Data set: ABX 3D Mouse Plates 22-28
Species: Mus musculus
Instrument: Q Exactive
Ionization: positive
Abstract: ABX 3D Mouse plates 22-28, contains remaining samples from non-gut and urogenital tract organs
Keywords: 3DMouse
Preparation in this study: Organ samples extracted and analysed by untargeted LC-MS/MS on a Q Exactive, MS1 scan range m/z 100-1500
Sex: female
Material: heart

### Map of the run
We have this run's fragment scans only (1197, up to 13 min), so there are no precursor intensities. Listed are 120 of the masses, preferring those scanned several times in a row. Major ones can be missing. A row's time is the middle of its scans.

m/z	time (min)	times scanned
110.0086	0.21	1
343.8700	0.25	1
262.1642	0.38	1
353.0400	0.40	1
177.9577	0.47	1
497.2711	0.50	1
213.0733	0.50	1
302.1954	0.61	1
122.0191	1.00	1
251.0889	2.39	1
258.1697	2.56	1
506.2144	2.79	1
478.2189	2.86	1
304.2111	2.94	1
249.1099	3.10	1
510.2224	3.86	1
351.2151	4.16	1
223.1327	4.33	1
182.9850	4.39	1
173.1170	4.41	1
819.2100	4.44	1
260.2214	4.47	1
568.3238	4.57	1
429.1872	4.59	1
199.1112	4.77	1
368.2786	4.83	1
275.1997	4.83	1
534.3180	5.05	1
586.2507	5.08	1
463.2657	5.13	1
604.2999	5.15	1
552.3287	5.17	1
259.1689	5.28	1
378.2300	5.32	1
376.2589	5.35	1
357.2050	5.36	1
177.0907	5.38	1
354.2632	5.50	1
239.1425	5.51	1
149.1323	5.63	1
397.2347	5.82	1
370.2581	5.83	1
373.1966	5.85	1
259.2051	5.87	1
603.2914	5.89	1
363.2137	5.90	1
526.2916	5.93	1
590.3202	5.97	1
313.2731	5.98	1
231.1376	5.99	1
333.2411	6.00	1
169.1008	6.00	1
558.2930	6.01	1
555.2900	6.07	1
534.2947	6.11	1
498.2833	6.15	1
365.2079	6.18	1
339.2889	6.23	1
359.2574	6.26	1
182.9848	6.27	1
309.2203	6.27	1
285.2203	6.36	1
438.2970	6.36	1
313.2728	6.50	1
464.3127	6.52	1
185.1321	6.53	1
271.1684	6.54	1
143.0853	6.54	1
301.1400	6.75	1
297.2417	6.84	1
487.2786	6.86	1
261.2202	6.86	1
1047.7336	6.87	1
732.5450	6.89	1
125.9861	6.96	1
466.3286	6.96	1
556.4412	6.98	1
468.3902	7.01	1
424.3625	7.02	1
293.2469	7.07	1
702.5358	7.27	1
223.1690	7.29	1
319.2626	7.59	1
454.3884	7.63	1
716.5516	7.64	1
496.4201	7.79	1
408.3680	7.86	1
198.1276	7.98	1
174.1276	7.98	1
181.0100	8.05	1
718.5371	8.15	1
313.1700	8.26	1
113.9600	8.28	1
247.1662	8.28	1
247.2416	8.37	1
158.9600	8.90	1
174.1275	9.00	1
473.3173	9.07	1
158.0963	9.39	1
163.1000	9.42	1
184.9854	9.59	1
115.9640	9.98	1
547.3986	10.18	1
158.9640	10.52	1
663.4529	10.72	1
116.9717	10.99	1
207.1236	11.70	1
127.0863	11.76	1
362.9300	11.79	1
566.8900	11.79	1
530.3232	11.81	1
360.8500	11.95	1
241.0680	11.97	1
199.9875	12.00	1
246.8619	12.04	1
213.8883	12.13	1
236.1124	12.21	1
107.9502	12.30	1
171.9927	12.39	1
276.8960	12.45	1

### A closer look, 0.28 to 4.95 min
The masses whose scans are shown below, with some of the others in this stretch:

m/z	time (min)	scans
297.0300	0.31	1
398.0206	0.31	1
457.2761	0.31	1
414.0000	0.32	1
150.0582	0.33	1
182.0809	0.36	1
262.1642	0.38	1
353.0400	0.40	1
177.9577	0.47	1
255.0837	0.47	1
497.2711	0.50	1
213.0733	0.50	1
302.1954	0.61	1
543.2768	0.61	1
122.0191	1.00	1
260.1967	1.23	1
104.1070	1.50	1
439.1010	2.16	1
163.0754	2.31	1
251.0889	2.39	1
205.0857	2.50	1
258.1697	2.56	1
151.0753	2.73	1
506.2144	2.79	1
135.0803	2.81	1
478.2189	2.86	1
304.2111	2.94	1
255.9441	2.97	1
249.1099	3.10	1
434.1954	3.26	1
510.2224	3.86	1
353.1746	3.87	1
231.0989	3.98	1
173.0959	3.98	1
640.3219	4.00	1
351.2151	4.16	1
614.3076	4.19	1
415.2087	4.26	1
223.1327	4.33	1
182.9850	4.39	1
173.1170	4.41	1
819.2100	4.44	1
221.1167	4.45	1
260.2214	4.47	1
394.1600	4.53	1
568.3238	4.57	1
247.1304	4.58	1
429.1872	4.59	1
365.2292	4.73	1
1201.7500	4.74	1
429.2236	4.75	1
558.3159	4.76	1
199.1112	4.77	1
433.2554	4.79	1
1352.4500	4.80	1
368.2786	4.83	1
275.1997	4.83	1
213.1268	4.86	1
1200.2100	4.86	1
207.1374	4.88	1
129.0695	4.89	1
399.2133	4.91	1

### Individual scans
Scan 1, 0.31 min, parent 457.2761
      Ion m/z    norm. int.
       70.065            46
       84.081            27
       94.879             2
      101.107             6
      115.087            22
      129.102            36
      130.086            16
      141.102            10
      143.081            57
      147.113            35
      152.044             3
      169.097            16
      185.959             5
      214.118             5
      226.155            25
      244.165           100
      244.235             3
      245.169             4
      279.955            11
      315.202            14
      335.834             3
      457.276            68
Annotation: C20H37N6O6+; most likely C20H36N6O6 as [M+H]+. No structure assigned. (p = 0.99). Class: Polypeptides.
Possible structures for C20H36N6O6 [M+H]+ (probability): CC(N)C(=O)NC(C)C(=O)NC(C)C(=O)N1CCCC1C(=O)NC(CCCCN)C(=O)O (in silico) 0.17 | none of these 0.83
Peaks: 70.065: C4H8N+ | 84.081: C5H10N+ | 101.107: C5H13N2+ | 115.087: C5H11N2O+ | 129.102: C6H13N2O+ | 130.086: C6H12NO2+ | 141.102: C7H13N2O+ | 143.081: C6H11N2O2+ | 147.113: C6H15N2O2+ | 169.097: C8H13N2O2+ | 214.118: C9H16N3O3+ | 226.155: C11H20N3O2+ | 244.165: C11H22N3O3+ | 315.202: C14H27N4O4+ loss of C6H10N2O2 | 457.276: C20H37N6O6+ precursor

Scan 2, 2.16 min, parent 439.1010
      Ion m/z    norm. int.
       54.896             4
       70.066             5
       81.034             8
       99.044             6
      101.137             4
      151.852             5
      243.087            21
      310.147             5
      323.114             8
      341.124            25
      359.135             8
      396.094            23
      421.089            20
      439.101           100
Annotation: Composition C17H20N4O8P+; not identified further. (p = 0.99). Class: Pteridines and derivatives.
Peaks: 70.066: C4H8N+ | 81.034: C5H5O+ | 99.044: C5H7O2+ | 323.114: C15H20N2O4P+ loss of C2N2O4 | 341.124: C17H17N4O4+ loss of H3PO4 | 359.135: C17H19N4O5+ loss of HPO3 | 396.094: C16H19N3O7P+ loss of HNCO | 421.089: C17H18N4O7P+ loss of H2O | 439.101: C17H20N4O8P+ precursor

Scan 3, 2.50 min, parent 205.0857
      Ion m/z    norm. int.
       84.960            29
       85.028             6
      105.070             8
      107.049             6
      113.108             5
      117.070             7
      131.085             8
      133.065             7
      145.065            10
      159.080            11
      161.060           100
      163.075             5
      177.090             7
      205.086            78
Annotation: Composition C12H13O3+; not identified further. (p = 1.00).
Peaks: 85.028: C4H5O2+ loss of C8H8O | 105.070: C8H9+ loss of C4H4O3 | 107.049: C7H7O+ loss of C5H6O2 | 117.070: C9H9+ loss of C3H4O3 | 131.085: C10H11+ loss of C2H2O3 | 133.065: C9H9O+ loss of C3H4O2 | 145.065: C10H9O+ loss of C2H4O2 | 159.080: C11H11O+ loss of CH2O2 | 161.060: C10H9O2+ loss of C2H4O | 163.075: C10H11O2+ loss of C2H2O | 177.090: C11H13O2+ loss of CO | 205.086: C12H13O3+ precursor

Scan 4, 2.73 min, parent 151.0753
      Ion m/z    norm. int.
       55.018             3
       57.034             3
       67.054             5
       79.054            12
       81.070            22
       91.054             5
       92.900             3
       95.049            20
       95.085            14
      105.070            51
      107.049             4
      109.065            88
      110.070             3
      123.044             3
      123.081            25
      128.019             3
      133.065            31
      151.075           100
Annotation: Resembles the [M+H-H2O]+ spectrum of Tropic acid (O=C(O)C(CO)c1ccccc1, m/z 149.0597); the precursor differs by +H2. That gives C9H11O2+. Probably two more hydrogens (a reduced form); the site is not known. Treat the relationship as a lead only.
Peaks: 79.054: C6H7+ loss of C3H4O2 | 81.070: C6H9+ loss of C3H2O2 | 91.054: C7H7+ loss of C2H4O2 | 95.049: C6H7O+ loss of C3H4O | 95.085: C7H11+ loss of C2O2 | 105.070: C8H9+ loss of CH2O2 | 107.049: C7H7O+ loss of C2H4O | 109.065: C7H9O+ loss of C2H2O | 123.081: C8H11O+ loss of CO | 133.065: C9H9O+ loss of H2O | 151.075: C9H11O2+ precursor

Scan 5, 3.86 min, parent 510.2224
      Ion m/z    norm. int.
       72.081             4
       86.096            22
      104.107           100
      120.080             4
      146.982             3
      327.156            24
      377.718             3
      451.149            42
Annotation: Ion formula probably C27H32N3O7+. (p = 0.88).
Peaks: 86.096: C5H12N+ | 104.107: C5H14NO+ | 120.080: C8H10N+ | 327.156: C15H23N2O6+ loss of C12H9NO | 451.149: C24H23N2O7+ loss of C3H9N

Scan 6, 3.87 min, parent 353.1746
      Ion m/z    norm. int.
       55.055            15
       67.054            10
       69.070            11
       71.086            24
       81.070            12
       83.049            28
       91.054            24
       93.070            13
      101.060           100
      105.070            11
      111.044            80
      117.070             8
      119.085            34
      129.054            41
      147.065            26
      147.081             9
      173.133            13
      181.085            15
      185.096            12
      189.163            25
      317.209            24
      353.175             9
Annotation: Ranked ion formulas (unconfirmed): C22H25O4+, score 0.83. If C22H25O4+: fragments: 189.163 C14H21+, 185.096 C13H13O+, 181.085 C10H13O3+, 173.133 C13H17+, 147.081 C10H11O+, 147.065 C6H11O4+, 129.054 C6H9O3+, 119.085 C9H11+, 117.070 C9H9+, 111.044 C6H7O2+, 105.070 C8H9+, 101.060 C5H9O2+, 93.070 C7H9+, 91.054 C7H7+, 83.049 C5H7O+, 81.070 C6H9+, 71.086 C5H11+, 69.070 C5H9+, 67.054 C5H7+, 55.055 C4H7+.

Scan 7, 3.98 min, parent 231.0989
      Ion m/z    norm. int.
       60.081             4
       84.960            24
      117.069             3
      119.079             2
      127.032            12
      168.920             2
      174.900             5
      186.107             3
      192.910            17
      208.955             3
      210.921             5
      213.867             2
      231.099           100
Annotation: Ion formula probably C9H16N3O2S+. What was isolated is the M+1 isotope of that ion.

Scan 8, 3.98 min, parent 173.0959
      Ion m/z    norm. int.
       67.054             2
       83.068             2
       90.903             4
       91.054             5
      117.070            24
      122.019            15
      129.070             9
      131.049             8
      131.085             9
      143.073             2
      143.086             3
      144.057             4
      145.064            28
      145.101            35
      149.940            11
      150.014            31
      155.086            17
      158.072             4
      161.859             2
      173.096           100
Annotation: Composition C12H13O+; not identified further. (p = 1.00).
Possible structures for C12H14O2 [M+H-H2O]+ (probability): Ligustilide, CCCC=C1OC(=O)C2=C1CCC=C2 0.08 | 1-(2-methyl-1-benzofuran-3-yl)propan-1-ol, CCC(O)c1c(C)oc2ccccc12 0.04 | 6,7,8,9-tetrahydro-5aH-dibenzofuran-9a-ol, OC12CCCCC1Oc1ccccc12 0.04 | none of these 0.84
Peaks: 67.054: C5H7+ loss of C7H6O | 91.054: C7H7+ loss of C5H6O | 117.070: C9H9+ loss of C3H4O | 129.070: C10H9+ loss of C2H4O | 131.049: C9H7O+ loss of C3H6 | 131.085: C10H11+ loss of C2H2O | 143.086: C11H11+ loss of CH2O | 144.057: C10H8O+• | 145.064: C10H9O+ loss of C2H4 | 145.101: C11H13+ loss of CO | 155.086: C12H11+ loss of H2O | 158.072: C11H10O+• | 173.096: C12H13O+ precursor

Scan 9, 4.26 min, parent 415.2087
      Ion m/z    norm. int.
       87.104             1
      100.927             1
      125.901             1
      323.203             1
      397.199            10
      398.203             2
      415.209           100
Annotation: Composition C22H32NaO6+; not identified further. (p = 0.94).
Peaks: 397.199: C22H30NaO5+ loss of H2O | 415.209: C22H32NaO6+ precursor

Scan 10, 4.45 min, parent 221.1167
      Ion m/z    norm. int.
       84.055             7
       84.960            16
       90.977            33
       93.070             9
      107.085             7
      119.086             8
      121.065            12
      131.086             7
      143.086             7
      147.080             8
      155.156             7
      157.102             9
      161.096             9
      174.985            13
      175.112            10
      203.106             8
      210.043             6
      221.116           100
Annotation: Composition C13H17O3+; not identified further. (p = 0.98).
Possible structures for C13H16O3 [M+H]+ (probability): C1=CCC2(CC1)COC(c1ccco1)OC2 0.08 | Berkazaphilone A, CC=CC1=CC2=CC(=O)C(C)C(O)C2CO1 0.05 | none of these 0.87
Peaks: 93.070: C7H9+ loss of C6H8O3 | 107.085: C8H11+ loss of C5H6O3 | 119.086: C9H11+ loss of C4H6O3 | 121.065: C8H9O+ loss of C5H8O2 | 131.086: C10H11+ loss of C3H6O3 | 143.086: C11H11+ loss of C2H6O3 | 147.080: C10H11O+ loss of C3H6O2 | 157.102: C12H13+ loss of CH2O2 + H2O | 161.096: C11H13O+ loss of C2H4O2 | 175.112: C12H15O+ loss of CH2O2 | 203.106: C13H15O2+ loss of H2O | 221.116: C13H17O3+ precursor

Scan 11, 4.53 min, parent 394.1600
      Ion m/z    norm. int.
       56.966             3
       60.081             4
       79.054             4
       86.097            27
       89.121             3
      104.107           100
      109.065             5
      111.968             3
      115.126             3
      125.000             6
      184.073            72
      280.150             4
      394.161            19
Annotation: Ranked ion formulas (unconfirmed): C18H24N3O7+, score 0.78. Top candidate: [M+H]+ of C18H23N3O7. If C18H24N3O7+: fragment formulas: 109.065 C7H9O+, 104.107 C5H14NO+, 86.097 C5H12N+, 79.054 C6H7+.

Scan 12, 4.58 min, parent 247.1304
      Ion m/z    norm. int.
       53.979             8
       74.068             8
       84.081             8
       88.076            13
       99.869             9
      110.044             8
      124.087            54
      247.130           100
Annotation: By mass alone: 124.087 C6H10N3+, 88.076 C4H10NO+, 84.081 C5H10N+.

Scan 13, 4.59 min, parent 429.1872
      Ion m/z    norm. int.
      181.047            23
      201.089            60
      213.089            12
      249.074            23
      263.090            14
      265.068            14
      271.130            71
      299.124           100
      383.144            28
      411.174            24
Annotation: Unknown.

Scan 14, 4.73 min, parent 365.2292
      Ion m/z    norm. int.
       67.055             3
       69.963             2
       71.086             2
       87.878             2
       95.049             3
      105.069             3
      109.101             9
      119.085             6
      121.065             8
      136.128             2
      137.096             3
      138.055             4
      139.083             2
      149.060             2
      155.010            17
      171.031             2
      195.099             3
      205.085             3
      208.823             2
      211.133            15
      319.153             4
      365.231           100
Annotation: Composition C19H34NaO5+; not identified further. This ion alone may not settle the call. (p = 0.95).
Peaks: 67.055: C5H7+ | 71.086: C5H11+ | 95.049: C6H7O+ | 105.069: C8H9+ | 109.101: C8H13+ | 119.085: C9H11+ | 121.065: C8H9O+ | 137.096: C9H13O+ | 149.060: C9H9O2+ | 195.099: C9H16NaO3+ loss of C10H18O2 | 211.133: C12H19O3+ loss of C7H15NaO2 | 365.231: C19H34NaO5+ precursor

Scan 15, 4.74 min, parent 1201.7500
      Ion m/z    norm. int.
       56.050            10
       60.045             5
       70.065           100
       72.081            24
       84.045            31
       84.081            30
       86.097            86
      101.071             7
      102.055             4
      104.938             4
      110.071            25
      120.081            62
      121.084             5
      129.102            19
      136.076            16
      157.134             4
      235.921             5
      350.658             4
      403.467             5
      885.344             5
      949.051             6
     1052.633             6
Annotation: By mass alone: 136.076 C8H10NO+, 129.102 C6H13N2O+, 120.081 C8H10N+, 110.071 C5H8N3+, 101.071 C4H9N2O+, 86.097 C5H12N+, 84.081 C5H10N+, 84.045 C4H6NO+, 72.081 C4H10N+, 70.065 C4H8N+, 56.050 C3H6N+. Often a marker: 136.076 (tyrosine immonium), 120.081 (phenylalanine immonium), 110.071 (histidine immonium); isomers are possible.

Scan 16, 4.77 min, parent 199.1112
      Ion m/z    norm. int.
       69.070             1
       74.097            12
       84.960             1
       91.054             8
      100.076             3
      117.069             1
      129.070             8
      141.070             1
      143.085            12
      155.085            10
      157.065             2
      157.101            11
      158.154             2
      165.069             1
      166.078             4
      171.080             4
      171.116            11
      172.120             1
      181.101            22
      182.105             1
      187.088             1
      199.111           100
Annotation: Composition C14H15O+; not identified further. (p = 1.00).
Peaks: 69.070: C5H9+ loss of C9H6O | 91.054: C7H7+ loss of C7H8O | 117.069: C9H9+ loss of C5H6O | 129.070: C10H9+ loss of C4H6O | 141.070: C11H9+ loss of C3H6O | 143.085: C11H11+ loss of C3H4O | 155.085: C12H11+ loss of C2H4O | 157.065: C11H9O+ loss of C3H6 | 157.101: C12H13+ loss of C2H2O | 165.069: C13H9+ | 166.078: C13H10+• | 171.080: C12H11O+ loss of C2H4 | 171.116: C13H15+ loss of CO | 181.101: C14H13+ loss of H2O | 199.111: C14H15O+ precursor

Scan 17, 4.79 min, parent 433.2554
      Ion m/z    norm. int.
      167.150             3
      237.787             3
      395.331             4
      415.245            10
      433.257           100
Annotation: Composition C23H38NaO6+; not identified further. (p = 0.93).
Peaks: 415.245: C23H36NaO5+ loss of H2O | 433.257: C23H38NaO6+ precursor

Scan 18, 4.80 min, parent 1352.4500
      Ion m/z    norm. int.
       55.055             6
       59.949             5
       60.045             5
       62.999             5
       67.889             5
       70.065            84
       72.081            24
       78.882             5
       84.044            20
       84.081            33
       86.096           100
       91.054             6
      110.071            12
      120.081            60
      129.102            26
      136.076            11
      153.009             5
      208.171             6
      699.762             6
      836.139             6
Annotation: By mass alone: 136.076 C8H10NO+, 129.102 C6H13N2O+, 120.081 C8H10N+, 110.071 C5H8N3+, 91.054 C7H7+, 86.096 C5H12N+, 84.081 C5H10N+, 84.044 C4H6NO+, 72.081 C4H10N+, 70.065 C4H8N+, 55.055 C4H7+. Often a marker: 120.081 (phenylalanine immonium), 86.096 (leucine or isoleucine immonium), 84.081 (lysine or pipecolate immonium); isomers are possible.

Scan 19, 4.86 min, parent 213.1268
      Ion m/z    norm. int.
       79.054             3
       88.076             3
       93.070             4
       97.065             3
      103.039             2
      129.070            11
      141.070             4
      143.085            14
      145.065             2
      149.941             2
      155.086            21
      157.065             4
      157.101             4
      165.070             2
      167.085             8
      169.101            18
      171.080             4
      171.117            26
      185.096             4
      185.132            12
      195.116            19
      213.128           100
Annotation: Composition C15H17O+; not identified further. (p = 1.00).
Peaks: 79.054: C6H7+ loss of C9H10O | 93.070: C7H9+ loss of C8H8O | 97.065: C6H9O+ loss of C9H8 | 129.070: C10H9+ loss of C5H8O | 141.070: C11H9+ loss of C4H8O | 143.085: C11H11+ loss of C4H6O | 145.065: C10H9O+ loss of C5H8 | 155.086: C12H11+ loss of C3H6O | 157.065: C11H9O+ loss of C4H8 | 157.101: C12H13+ loss of C3H4O | 165.070: C13H9+ | 167.085: C13H11+ loss of C2H6O | 169.101: C13H13+ loss of C2H4O | 171.080: C12H11O+ loss of C3H6 | 171.117: C13H15+ loss of C2H2O | 185.096: C13H13O+ loss of C2H4 | 185.132: C14H17+ loss of CO | 195.116: C15H15+ loss of H2O | 213.128: C15H17O+ precursor

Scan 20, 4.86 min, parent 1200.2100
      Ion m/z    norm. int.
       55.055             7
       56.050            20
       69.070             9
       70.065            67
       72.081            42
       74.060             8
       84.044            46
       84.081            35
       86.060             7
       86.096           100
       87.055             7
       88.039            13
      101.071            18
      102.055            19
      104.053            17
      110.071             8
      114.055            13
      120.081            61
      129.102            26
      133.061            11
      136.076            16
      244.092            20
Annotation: By mass alone: 136.076 C8H10NO+, 129.102 C6H13N2O+, 120.081 C8H10N+, 114.055 C5H8NO2+, 110.071 C5H8N3+, 102.055 C4H8NO2+, 101.071 C4H9N2O+, 88.039 C3H6NO2+, 87.055 C3H7N2O+, 86.096 C5H12N+, 86.060 C4H8NO+, 84.081 C5H10N+, 84.044 C4H6NO+, 74.060 C3H8NO+, 72.081 C4H10N+, 70.065 C4H8N+, 69.070 C5H9+, 56.050 C3H6N+, 55.055 C4H7+. Often a marker: 136.076 (tyrosine immonium), 120.081 (phenylalanine immonium), 86.096 (leucine or isoleucine immonium); isomers are possible.

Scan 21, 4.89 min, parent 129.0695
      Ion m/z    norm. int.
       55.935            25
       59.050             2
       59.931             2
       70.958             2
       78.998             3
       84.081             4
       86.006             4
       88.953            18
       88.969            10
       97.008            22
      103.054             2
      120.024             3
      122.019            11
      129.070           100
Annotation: By mass alone: 103.054 C8H7+.

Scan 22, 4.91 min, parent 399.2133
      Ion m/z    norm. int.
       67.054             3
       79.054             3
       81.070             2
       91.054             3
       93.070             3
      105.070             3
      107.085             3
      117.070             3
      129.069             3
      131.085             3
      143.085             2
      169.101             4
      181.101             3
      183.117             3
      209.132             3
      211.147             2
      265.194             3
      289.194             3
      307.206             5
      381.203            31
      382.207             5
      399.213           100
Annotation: C22H32NaO5+; most likely C22H32O5 as [M+Na]+. No structure assigned. (p = 0.93).
Possible structures for C22H32O5 [M+Na]+ (probability): 17-hydroxy-E4-neuroprostane, CCC=CCC(O)C=CC1C(O)CC(=O)C1CC=CCC=CCCC(=O)O 0.14 | 13-epi-13-D4t-NeuroP, CCC1C(=O)CC(O)C1C=CC(O)CC=CCC=CCC=CCCC(=O)O 0.05 | CCC=CCC=CCC1C(=O)CC(O)C1C=CC(O)CC=CCCC(=O)O 0.04 | CCC=CCC1C(=O)CC(O)C1C=CC(O)CC=CCC=CCCC(=O)O 0.03 | none of these 0.74
Peaks: 67.054: C5H7+ | 79.054: C6H7+ | 81.070: C6H9+ | 91.054: C7H7+ | 93.070: C7H9+ | 105.070: C8H9+ | 107.085: C8H11+ | 117.070: C9H9+ | 129.069: C10H9+ | 131.085: C10H11+ | 143.085: C11H11+ | 169.101: C13H13+ | 181.101: C14H13+ | 183.117: C14H15+ | 209.132: C16H17+ | 211.147: C16H19+ loss of C6H13NaO5 | 265.194: C20H25+ | 307.206: C22H27O+ | 381.203: C22H30NaO4+ loss of H2O | 399.213: C22H32NaO5+ precursor

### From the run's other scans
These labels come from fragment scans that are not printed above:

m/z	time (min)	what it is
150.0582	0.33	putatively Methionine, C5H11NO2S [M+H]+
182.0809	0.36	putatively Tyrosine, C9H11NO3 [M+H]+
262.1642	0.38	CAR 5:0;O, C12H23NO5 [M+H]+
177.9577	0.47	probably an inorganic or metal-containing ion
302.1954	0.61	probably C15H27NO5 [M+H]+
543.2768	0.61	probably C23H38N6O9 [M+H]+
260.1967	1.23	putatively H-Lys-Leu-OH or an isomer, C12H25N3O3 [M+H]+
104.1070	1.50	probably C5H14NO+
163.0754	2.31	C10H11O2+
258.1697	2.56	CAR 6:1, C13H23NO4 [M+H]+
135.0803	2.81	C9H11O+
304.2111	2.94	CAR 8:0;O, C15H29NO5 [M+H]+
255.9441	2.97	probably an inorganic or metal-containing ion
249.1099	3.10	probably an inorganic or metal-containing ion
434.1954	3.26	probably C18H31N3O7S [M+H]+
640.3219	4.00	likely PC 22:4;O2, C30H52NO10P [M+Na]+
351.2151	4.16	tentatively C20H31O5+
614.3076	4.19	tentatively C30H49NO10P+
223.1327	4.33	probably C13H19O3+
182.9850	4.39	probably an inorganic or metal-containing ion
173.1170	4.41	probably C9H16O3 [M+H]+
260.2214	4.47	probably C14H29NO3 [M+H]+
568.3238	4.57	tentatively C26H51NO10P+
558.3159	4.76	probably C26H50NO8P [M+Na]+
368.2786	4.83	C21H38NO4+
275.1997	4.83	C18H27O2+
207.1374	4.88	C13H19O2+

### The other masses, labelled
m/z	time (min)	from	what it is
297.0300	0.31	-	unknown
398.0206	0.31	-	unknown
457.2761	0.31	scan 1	probably C20H36N6O6 [M+H]+
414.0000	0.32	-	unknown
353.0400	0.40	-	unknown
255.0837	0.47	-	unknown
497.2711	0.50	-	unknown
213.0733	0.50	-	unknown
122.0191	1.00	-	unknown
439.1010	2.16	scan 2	C17H20N4O8P+
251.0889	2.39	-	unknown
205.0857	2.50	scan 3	C12H13O3+
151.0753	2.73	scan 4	C9H11O2+
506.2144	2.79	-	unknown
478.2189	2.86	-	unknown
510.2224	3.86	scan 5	tentatively C27H32N3O7+
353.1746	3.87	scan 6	unknown
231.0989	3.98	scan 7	perhaps an isotope peak of C9H16N3O2S+
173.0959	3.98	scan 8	C12H13O+
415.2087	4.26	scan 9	C22H32NaO6+
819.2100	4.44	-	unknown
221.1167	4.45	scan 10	C13H17O3+
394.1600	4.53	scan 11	unknown
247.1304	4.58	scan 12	unknown
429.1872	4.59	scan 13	unknown
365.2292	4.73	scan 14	probably C19H34NaO5+
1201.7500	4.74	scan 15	unknown
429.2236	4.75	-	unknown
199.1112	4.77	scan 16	C14H15O+
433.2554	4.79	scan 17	C23H38NaO6+
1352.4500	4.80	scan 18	unknown
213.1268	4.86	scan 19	C15H17O+
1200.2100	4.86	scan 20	unknown
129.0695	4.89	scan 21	unknown
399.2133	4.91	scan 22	probably C22H32O5 [M+Na]+